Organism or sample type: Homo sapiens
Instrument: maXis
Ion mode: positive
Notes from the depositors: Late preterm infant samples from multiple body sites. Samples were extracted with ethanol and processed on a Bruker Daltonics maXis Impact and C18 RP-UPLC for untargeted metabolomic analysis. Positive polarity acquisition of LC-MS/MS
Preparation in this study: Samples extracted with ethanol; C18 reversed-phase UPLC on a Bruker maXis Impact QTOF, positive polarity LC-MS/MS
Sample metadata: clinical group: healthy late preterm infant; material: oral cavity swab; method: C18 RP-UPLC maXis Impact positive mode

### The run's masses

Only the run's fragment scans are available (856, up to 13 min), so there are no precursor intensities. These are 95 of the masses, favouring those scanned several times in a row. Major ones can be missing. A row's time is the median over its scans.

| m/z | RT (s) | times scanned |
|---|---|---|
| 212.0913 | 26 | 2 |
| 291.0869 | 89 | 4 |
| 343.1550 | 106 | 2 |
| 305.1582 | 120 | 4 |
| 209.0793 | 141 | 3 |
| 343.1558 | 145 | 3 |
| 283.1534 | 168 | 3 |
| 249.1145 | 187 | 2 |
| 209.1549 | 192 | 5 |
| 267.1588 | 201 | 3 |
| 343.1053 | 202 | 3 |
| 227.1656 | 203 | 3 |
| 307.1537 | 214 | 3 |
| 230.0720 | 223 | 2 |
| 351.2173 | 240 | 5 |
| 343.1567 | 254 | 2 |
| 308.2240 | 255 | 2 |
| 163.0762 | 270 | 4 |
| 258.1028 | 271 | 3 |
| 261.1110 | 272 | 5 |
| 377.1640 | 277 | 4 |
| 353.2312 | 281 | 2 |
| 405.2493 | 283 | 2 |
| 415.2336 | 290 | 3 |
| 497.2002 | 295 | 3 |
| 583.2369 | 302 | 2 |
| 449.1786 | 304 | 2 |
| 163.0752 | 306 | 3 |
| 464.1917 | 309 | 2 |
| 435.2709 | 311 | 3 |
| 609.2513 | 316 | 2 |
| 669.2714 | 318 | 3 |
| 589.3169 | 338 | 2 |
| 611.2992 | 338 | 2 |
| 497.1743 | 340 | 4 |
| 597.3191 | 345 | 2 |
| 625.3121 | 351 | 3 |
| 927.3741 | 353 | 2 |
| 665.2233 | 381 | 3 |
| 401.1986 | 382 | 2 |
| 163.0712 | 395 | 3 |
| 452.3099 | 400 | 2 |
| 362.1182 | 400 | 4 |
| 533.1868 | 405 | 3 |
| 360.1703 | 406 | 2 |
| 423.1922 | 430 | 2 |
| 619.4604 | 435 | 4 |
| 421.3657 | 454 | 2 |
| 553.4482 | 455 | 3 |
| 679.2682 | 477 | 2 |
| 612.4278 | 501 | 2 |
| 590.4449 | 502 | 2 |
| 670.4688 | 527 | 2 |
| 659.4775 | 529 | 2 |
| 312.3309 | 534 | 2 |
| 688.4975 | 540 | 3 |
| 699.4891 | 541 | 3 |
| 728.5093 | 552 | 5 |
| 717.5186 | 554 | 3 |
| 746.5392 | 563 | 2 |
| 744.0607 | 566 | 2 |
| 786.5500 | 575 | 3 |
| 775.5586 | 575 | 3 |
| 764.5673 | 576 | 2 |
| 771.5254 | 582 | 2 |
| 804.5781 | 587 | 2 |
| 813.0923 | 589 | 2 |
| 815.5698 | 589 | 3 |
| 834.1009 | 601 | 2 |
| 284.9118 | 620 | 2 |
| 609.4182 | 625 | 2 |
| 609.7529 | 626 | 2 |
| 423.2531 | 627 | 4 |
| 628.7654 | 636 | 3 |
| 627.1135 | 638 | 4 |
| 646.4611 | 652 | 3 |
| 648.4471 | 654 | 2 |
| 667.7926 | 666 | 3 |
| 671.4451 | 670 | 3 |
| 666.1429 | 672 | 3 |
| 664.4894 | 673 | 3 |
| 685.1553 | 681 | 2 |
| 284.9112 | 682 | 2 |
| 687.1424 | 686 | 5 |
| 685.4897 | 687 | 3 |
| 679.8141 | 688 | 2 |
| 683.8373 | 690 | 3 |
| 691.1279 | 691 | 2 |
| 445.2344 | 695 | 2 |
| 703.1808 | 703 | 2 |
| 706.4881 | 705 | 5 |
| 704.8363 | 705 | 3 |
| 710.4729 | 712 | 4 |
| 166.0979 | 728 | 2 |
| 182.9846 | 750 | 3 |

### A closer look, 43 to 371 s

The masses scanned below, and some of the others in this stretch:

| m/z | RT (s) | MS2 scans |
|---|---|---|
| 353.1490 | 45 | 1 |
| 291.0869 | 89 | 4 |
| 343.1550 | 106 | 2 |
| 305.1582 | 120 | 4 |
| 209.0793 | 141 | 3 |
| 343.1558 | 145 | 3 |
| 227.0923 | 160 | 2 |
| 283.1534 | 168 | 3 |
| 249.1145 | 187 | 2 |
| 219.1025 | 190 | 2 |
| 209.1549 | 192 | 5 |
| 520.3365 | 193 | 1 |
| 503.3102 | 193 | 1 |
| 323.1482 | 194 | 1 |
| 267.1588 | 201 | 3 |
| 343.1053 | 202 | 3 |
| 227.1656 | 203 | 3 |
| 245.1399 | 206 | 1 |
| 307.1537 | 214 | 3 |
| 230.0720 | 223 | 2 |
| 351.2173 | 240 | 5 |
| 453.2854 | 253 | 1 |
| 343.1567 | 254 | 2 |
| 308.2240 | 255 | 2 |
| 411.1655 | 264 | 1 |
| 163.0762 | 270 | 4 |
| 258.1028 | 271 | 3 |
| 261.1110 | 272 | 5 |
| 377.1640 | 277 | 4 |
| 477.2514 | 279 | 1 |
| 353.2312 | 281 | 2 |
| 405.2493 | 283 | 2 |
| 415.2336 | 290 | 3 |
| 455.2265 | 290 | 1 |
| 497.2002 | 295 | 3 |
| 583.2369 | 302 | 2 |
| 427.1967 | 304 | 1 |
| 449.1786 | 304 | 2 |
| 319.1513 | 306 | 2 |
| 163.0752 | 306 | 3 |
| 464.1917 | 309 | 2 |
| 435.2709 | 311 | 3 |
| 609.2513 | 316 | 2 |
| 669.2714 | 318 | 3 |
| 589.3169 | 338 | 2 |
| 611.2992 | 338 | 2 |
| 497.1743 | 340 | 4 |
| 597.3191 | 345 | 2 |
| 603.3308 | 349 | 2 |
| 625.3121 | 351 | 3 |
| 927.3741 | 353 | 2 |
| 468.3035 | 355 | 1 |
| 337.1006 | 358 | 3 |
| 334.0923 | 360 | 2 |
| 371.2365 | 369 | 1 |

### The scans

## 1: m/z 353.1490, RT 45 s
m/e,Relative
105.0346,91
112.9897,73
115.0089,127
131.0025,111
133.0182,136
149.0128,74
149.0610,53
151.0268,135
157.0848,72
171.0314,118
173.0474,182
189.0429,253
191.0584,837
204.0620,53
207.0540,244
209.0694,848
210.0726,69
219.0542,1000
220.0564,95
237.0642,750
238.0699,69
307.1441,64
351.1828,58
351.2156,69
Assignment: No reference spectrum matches. Ranked ion formulas (unconfirmed): C12H25N4O6S+, score 0.10.

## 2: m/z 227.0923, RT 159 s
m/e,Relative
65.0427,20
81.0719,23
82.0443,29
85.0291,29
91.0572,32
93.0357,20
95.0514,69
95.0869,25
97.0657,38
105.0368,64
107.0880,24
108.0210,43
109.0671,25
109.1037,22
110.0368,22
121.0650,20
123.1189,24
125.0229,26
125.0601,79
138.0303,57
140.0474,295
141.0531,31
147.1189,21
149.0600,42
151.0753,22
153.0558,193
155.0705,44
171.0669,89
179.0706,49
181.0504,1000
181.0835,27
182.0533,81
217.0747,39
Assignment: Ion C11H15O5+, likely [M+H]+ of C11H14O5; structure open. (p = 0.96). Likely class: Organooxygen compounds.
Ranked candidates for C11H14O5 [M+H]+: COc1cc(C(=O)CCO)cc(OC)c1O, p=49%; 3-hydroxy-1-(3-hydroxy-4,5-dimethoxyphenyl)propan-1-one, COc1cc(C(=O)CCO)cc(O)c1OC, p=4%; other, p=47%
Assigned peaks: 95.0514: C6H7O+; 125.0601: C7H9O2+; 149.0600: C9H9O2+ (C2H6O3 lost); 153.0558: C8H9O3+ (C3H6O2 lost); 155.0705: C8H11O3+ (C3H4O2 lost); 171.0669: C8H11O4+ (C3H4O lost); 179.0706: C10H11O3+ (CH4O2 lost); 181.0504: C9H9O4+ (C2H6O lost)

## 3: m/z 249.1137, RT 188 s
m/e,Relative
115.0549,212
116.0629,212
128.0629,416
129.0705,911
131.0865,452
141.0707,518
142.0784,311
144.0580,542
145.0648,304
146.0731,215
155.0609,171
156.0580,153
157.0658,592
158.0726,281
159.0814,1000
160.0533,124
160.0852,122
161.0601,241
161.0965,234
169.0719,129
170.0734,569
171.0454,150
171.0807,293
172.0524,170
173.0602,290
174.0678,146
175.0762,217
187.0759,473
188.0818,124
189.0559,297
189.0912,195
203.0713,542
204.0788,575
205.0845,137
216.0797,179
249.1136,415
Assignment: The ion is C14H17O4+. (p = 1.00).
Assigned peaks: 115.0549: C9H7+; 129.0705: C10H9+; 131.0865: C10H11+; 141.0707: C11H9+; 145.0648: C10H9O+; 157.0658: C11H9O+ (C3H8O3 lost); 159.0814: C11H11O+ (C3H6O3 lost); 161.0601: C10H9O2+ (C4H8O2 lost); 161.0965: C11H13O+ (C3H4O3 lost); 171.0454: C11H7O2+; 171.0807: C12H11O+ (C2H6O3 lost); 173.0602: C11H9O2+ (C3H8O2 lost); 175.0762: C11H11O2+ (C3H6O2 lost); 187.0759: C12H11O2+ (C2H6O2 lost); 189.0559: C11H9O3+ (C3H8O lost); 189.0912: C12H13O2+ (C2H4O2 lost); 203.0713: C12H11O3+ (C2H6O lost); 249.1136: C14H17O4+ (precursor)

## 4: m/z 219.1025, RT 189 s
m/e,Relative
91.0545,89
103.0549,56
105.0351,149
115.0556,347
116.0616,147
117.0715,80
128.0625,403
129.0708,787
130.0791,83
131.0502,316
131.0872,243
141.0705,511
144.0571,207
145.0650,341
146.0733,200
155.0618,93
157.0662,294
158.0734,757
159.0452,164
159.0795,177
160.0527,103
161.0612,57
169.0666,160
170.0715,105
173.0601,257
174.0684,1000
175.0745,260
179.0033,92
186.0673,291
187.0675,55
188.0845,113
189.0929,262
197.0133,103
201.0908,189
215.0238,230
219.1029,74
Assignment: The ion is C13H15O3+. (p = 1.00).
Assigned peaks: 91.0545: C7H7+; 103.0549: C8H7+; 105.0351: C7H5O+; 115.0556: C9H7+; 117.0715: C9H9+; 129.0708: C10H9+ (C3H6O3 lost); 131.0502: C9H7O+ (C4H8O2 lost); 131.0872: C10H11+ (C3H4O3 lost); 141.0705: C11H9+ (C2H6O3 lost); 145.0650: C10H9O+ (C3H6O2 lost); 157.0662: C11H9O+ (C2H6O2 lost); 159.0452: C10H7O2+ (C3H8O lost); 161.0612: C10H9O2+ (C3H6O lost); 169.0666: C12H9O+; 173.0601: C11H9O2+ (C2H6O lost); 189.0929: C12H13O2+ (CH2O lost); 201.0908: C13H13O2+ (H2O lost); 219.1029: C13H15O3+ (precursor)

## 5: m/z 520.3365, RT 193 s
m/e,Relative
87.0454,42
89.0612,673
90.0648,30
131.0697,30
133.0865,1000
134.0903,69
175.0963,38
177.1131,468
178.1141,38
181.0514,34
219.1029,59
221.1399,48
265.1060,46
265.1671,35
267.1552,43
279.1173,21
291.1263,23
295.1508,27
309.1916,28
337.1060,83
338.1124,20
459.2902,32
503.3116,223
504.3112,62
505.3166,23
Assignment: [M+NH4]+ of C22H46O12, probably undecaethylene glycol, OCCOCCOCCOCCOCCOCCOCCOCCOCCOCCOCCO. (p = 0.84). Likely class: Organooxygen compounds.
Ranked candidates for C22H46O12 [M+NH4]+: undecaethylene glycol, OCCOCCOCCOCCOCCOCCOCCOCCOCCOCCOCCO, p=84%; other, p=16%
Assigned peaks: 87.0454: C4H7O2+; 89.0612: C4H9O2+ from *CCOCCO; 133.0865: C6H13O3+ from *CCOCCOCCO; 177.1131: C8H17O4+ from *CCOCCOCCOCCO; 219.1029: C13H15O3+; 221.1399: C10H21O5+ from *CCOCCOCCOCCOCCO; 265.1060: C14H17O5+; 503.3116: C22H47O12+ (NH3 lost)

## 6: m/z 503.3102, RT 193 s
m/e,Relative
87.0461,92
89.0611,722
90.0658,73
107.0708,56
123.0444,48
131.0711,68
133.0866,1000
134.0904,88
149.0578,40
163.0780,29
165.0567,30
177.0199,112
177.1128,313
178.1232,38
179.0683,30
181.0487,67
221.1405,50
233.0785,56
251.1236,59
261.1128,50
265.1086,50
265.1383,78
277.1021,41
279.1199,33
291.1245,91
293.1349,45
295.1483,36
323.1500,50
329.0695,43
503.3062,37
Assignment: Elutes with scan 5, and together they fit one molecule, C22H46O12, as [M+NH4]+ there and [M+H]+ here. So this ion is probably C22H47O12+.
Assigned peaks: 87.0461: C4H7O2+; 89.0611: C4H9O2+; 107.0708: C4H11O3+; 123.0444: C7H7O2+; 131.0711: C6H11O3+; 133.0866: C6H13O3+; 177.0199: C9H5O4+; 177.1128: C8H17O4+; 181.0487: C9H9O4+; 221.1405: C10H21O5+; 261.1128: C15H17O4+; 265.1086: C14H17O5+; 503.3062: C22H47O12+ (precursor)

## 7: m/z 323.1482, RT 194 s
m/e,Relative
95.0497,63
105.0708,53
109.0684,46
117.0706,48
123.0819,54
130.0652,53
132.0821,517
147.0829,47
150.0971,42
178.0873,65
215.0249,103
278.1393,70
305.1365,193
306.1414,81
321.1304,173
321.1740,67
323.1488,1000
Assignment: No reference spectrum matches. Ranked ion formulas (unconfirmed): C12H23N2O8+, score 0.13. Neutral losses: H2O to 305.1365.

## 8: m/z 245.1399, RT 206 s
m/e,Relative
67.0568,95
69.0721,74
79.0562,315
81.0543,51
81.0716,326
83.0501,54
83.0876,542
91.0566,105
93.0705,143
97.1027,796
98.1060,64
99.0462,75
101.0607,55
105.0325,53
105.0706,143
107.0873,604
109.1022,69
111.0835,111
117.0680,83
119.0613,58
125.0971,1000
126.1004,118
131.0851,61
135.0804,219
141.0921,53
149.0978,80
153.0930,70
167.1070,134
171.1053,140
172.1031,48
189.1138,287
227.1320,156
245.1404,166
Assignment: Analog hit: Azelaic acid | O=C(O)CCCCCCCC(=O)O | [M+H]+ | delta +56.0262 | +C3H4O. So [M+H]+ of C12H20O5. The link is tentative.
Assigned peaks: 79.0562: C6H7+; 81.0716: C6H9+; 83.0501: C5H7O+; 83.0876: C6H11+; 93.0705: C7H9+; 97.1027: C7H13+; 107.0873: C8H11+; 109.1022: C8H13+; 125.0971: C8H13O+; 135.0804: C9H11O+; 141.0921: C8H13O2+; 149.0978: C10H13O+; 153.0930: C9H13O2+ (C3H8O3 lost); 167.1070: C10H15O2+ (C2H6O3 lost); 189.1138: C9H17O4+ (C3H4O lost); 245.1404: C12H21O5+ (precursor)

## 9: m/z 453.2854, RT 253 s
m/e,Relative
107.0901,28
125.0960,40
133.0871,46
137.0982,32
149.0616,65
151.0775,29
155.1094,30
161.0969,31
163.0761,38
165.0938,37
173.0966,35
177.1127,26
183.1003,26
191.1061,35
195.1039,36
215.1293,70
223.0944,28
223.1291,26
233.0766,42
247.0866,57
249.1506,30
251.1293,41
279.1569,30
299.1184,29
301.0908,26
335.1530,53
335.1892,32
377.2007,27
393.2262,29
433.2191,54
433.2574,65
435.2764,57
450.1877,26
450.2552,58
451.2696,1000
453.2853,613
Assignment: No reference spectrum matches. Ranked ion formulas (unconfirmed): C26H37N4O3+, score 0.12.

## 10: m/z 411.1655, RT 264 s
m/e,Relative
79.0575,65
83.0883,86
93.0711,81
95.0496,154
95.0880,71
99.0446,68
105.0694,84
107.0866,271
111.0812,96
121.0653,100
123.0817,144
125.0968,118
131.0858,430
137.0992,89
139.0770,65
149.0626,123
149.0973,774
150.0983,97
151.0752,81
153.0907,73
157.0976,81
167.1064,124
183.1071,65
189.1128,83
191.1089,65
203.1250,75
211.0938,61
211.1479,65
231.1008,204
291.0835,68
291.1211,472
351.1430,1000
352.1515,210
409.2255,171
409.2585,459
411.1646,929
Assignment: Ion C18H28NaO9+, likely [M+Na]+ of C18H28O9; structure open. (p = 0.91).
Assigned peaks: 93.0711: C7H9+; 95.0496: C6H7O+; 99.0446: C5H7O2+; 107.0866: C8H11+; 111.0812: C7H11O+; 121.0653: C8H9O+; 123.0817: C8H11O+; 125.0968: C8H13O+; 131.0858: C10H11+; 139.0770: C8H11O2+; 149.0973: C10H13O+; 189.1128: C9H17O4+; 191.1089: C12H15O2+; 211.0938: C9H16NaO4+; 231.1008: C12H16NaO3+; 291.0835: C13H16NaO6+; 351.1430: C16H24NaO7+ (C2H4O2 lost); 411.1646: C18H28NaO9+ (precursor)

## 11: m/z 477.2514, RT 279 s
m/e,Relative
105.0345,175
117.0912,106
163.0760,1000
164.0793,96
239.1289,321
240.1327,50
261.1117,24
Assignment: The ion is C26H37O8+. (p = 0.99).
Assigned peaks: 105.0345: C7H5O+; 117.0912: C6H13O2+; 163.0760: C10H11O2+; 239.1289: C13H19O4+

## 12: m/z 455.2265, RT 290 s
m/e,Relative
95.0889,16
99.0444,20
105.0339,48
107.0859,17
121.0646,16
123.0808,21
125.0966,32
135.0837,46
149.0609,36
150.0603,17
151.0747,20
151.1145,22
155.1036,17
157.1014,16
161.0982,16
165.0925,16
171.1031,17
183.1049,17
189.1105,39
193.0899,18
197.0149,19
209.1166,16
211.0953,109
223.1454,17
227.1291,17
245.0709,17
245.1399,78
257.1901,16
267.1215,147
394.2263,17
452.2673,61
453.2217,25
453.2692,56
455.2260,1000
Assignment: Best ion formula, uncertain: C21H36NaO9+.
Assigned peaks: 99.0444: C5H7O2+; 105.0339: C7H5O+; 107.0859: C8H11+; 123.0808: C8H11O+; 125.0966: C8H13O+; 149.0609: C9H9O2+; 155.1036: C7H16NaO2+; 161.0982: C11H13O+; 165.0925: C10H13O2+; 171.1031: C9H15O3+

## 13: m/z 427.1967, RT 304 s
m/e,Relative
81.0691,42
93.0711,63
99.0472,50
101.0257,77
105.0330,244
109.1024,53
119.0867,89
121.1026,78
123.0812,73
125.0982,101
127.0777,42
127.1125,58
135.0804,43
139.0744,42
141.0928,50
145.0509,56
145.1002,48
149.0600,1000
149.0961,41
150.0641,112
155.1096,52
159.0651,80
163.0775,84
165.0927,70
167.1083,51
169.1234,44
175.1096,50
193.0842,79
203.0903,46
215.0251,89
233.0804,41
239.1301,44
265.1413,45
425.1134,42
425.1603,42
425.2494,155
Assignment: Best ion formula, uncertain: C21H31O9+. Another ion of the same compound would help confirm this. (p = 0.71).
Assigned peaks: 81.0691: C6H9+; 93.0711: C7H9+; 105.0330: C7H5O+; 109.1024: C8H13+; 119.0867: C9H11+; 121.1026: C9H13+; 123.0812: C8H11O+; 125.0982: C8H13O+; 127.0777: C7H11O2+; 127.1125: C8H15O+; 135.0804: C9H11O+; 139.0744: C8H11O2+; 141.0928: C8H13O2+; 145.0509: C6H9O4+; 145.1002: C11H13+; 149.0600: C9H9O2+; 149.0961: C10H13O+; 159.0651: C7H11O4+; 163.0775: C10H11O2+; 165.0927: C10H13O2+; 167.1083: C10H15O2+; 169.1234: C10H17O2+; 203.0903: C9H15O5+; 233.0804: C13H13O4+; 239.1301: C13H19O4+

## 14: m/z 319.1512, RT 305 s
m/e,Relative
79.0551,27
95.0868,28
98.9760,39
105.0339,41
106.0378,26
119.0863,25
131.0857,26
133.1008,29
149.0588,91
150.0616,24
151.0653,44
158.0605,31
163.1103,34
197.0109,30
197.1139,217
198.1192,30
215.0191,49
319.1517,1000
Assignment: Ion C16H24NaO5+, likely [M+Na]+ of C16H24O5; structure open. (p = 0.92).
Ranked candidates for C16H24O5 [M+Na]+: 2-[2-(2-propoxyethoxy)ethoxy]ethyl benzoate, CCCOCCOCCOCCOC(=O)c1ccccc1 (in silico), p=13%; 2-[2-(2-hydroxypropoxy)propoxy]propyl benzoate, CC(O)COC(C)COC(C)COC(=O)c1ccccc1, p=8%; CC(CO)OCC(C)OCC(C)OC(=O)c1ccccc1, p=6%; 2-[2-(2-propan-2-yloxyethoxy)ethoxy]ethyl benzoate, CC(C)OCCOCCOCCOC(=O)c1ccccc1, p=5%; other, p=68%
Assigned peaks: 79.0551: C6H7+; 95.0868: C7H11+; 105.0339: C7H5O+; 119.0863: C9H11+; 131.0857: C10H11+; 163.1103: C9H16NaO+; 197.1139: C9H18NaO3+; 319.1517: C16H24NaO5+ (precursor)

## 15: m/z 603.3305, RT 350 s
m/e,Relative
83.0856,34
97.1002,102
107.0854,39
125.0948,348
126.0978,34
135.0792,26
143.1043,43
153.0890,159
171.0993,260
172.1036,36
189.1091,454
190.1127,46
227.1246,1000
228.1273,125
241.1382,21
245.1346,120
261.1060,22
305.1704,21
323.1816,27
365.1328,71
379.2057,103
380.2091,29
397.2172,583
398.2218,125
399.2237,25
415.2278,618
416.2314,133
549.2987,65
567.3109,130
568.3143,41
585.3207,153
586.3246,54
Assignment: Best ion formula, uncertain: C30H51O12+. Another ion of the same compound would help confirm this. Much of the strong signal is not assigned to this ion.

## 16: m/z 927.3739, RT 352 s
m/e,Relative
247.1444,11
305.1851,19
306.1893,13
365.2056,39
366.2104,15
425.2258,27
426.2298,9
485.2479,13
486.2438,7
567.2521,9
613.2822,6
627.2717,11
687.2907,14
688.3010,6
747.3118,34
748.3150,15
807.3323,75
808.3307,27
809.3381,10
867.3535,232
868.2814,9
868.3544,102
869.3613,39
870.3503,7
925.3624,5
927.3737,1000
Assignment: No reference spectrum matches. Formula: undetermined. Neutral losses: C2H4O2 to 867.3535, C6H12O6 to 747.3118.

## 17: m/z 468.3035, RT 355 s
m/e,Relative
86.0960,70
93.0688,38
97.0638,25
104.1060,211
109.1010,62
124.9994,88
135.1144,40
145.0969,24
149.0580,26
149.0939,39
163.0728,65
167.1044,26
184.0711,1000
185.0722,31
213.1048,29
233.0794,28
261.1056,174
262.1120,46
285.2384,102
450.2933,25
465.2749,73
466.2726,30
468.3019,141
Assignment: Best ion formula, uncertain: C22H47NO7P+. This scan alone may not settle the call.

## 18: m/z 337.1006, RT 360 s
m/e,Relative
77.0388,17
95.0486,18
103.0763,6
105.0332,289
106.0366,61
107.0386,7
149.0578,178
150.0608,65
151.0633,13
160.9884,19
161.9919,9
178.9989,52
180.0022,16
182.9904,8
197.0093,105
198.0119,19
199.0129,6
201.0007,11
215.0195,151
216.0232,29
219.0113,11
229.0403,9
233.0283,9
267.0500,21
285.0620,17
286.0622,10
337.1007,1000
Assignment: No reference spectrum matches. Formula: undetermined.

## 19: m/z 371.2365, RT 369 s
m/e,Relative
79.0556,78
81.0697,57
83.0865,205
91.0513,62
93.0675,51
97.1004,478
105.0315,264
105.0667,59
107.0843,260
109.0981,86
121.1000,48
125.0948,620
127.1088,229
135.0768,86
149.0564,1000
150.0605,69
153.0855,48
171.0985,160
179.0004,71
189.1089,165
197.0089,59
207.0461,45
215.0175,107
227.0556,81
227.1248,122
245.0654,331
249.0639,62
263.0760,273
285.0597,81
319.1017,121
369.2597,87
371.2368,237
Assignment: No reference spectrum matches. Formula: undetermined. Fragments with one fitting formula: 97.1004 C7H13+, 83.0865 C6H11+, 79.0556 C6H7+.

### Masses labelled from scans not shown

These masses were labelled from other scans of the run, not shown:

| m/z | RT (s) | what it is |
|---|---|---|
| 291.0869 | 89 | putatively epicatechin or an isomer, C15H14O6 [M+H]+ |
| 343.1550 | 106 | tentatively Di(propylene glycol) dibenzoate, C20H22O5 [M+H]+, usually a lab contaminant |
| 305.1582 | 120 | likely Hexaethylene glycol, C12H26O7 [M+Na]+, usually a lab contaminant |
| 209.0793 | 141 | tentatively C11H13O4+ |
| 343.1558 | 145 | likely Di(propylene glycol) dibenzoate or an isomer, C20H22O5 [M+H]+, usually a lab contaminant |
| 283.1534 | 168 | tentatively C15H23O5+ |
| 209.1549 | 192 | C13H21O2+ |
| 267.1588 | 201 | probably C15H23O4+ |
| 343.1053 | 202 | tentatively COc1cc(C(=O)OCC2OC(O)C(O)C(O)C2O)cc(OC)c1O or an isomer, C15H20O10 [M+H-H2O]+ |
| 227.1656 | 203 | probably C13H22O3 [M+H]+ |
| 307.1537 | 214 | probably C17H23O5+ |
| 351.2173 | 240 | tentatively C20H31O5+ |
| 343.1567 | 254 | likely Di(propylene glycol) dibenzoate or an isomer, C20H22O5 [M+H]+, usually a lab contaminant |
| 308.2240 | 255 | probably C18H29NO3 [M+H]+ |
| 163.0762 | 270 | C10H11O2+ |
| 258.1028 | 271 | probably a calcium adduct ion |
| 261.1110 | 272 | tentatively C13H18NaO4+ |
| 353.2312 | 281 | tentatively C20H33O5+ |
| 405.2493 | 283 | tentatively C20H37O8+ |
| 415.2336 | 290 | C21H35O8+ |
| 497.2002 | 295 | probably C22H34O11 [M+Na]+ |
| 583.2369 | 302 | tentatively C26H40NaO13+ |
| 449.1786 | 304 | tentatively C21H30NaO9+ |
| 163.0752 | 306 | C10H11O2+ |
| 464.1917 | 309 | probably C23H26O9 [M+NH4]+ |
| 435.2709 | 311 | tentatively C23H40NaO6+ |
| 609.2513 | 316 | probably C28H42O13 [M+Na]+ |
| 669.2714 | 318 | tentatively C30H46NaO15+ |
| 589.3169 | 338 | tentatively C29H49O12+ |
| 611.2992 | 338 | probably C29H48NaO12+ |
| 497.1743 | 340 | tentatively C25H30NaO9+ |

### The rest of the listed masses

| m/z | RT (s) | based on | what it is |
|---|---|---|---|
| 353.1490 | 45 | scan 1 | not assigned |
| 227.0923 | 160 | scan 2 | probably C11H14O5 [M+H]+ |
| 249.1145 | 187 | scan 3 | C14H17O4+ |
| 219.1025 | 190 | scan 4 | C13H15O3+ |
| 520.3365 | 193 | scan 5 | likely undecaethylene glycol, C22H46O12 [M+NH4]+, usually a lab contaminant |
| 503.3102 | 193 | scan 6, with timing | probably [M+H]+ of the molecule that gives 520.3365 (likely undecaethylene glycol), usually a lab contaminant |
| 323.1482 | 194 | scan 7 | not assigned |
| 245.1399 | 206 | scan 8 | probably C12H20O5 [M+H]+ |
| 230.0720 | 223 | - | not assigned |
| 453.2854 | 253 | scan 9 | not assigned |
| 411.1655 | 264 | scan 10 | probably C18H28O9 [M+Na]+ |
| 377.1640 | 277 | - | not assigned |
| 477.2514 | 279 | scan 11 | C26H37O8+ |
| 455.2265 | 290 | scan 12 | tentatively C21H36NaO9+ |
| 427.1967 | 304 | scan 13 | tentatively C21H31O9+ |
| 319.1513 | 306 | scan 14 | probably C16H24O5 [M+Na]+ |
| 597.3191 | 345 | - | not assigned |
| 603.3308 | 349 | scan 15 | tentatively C30H51O12+ (the spectrum may be mixed) |
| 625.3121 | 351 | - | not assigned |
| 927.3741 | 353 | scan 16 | not assigned |
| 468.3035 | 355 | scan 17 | tentatively C22H47NO7P+ |
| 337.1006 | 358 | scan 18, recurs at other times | not assigned (perhaps background, or a peak's tail) |
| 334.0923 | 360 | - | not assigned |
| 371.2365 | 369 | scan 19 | not assigned |

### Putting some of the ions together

- At 193 s, 2 masses probably come from one molecule, likely undecaethylene glycol (C22H46O12), usually a lab contaminant: 520.3365 [M+NH4]+ and 503.3102 [M+H]+.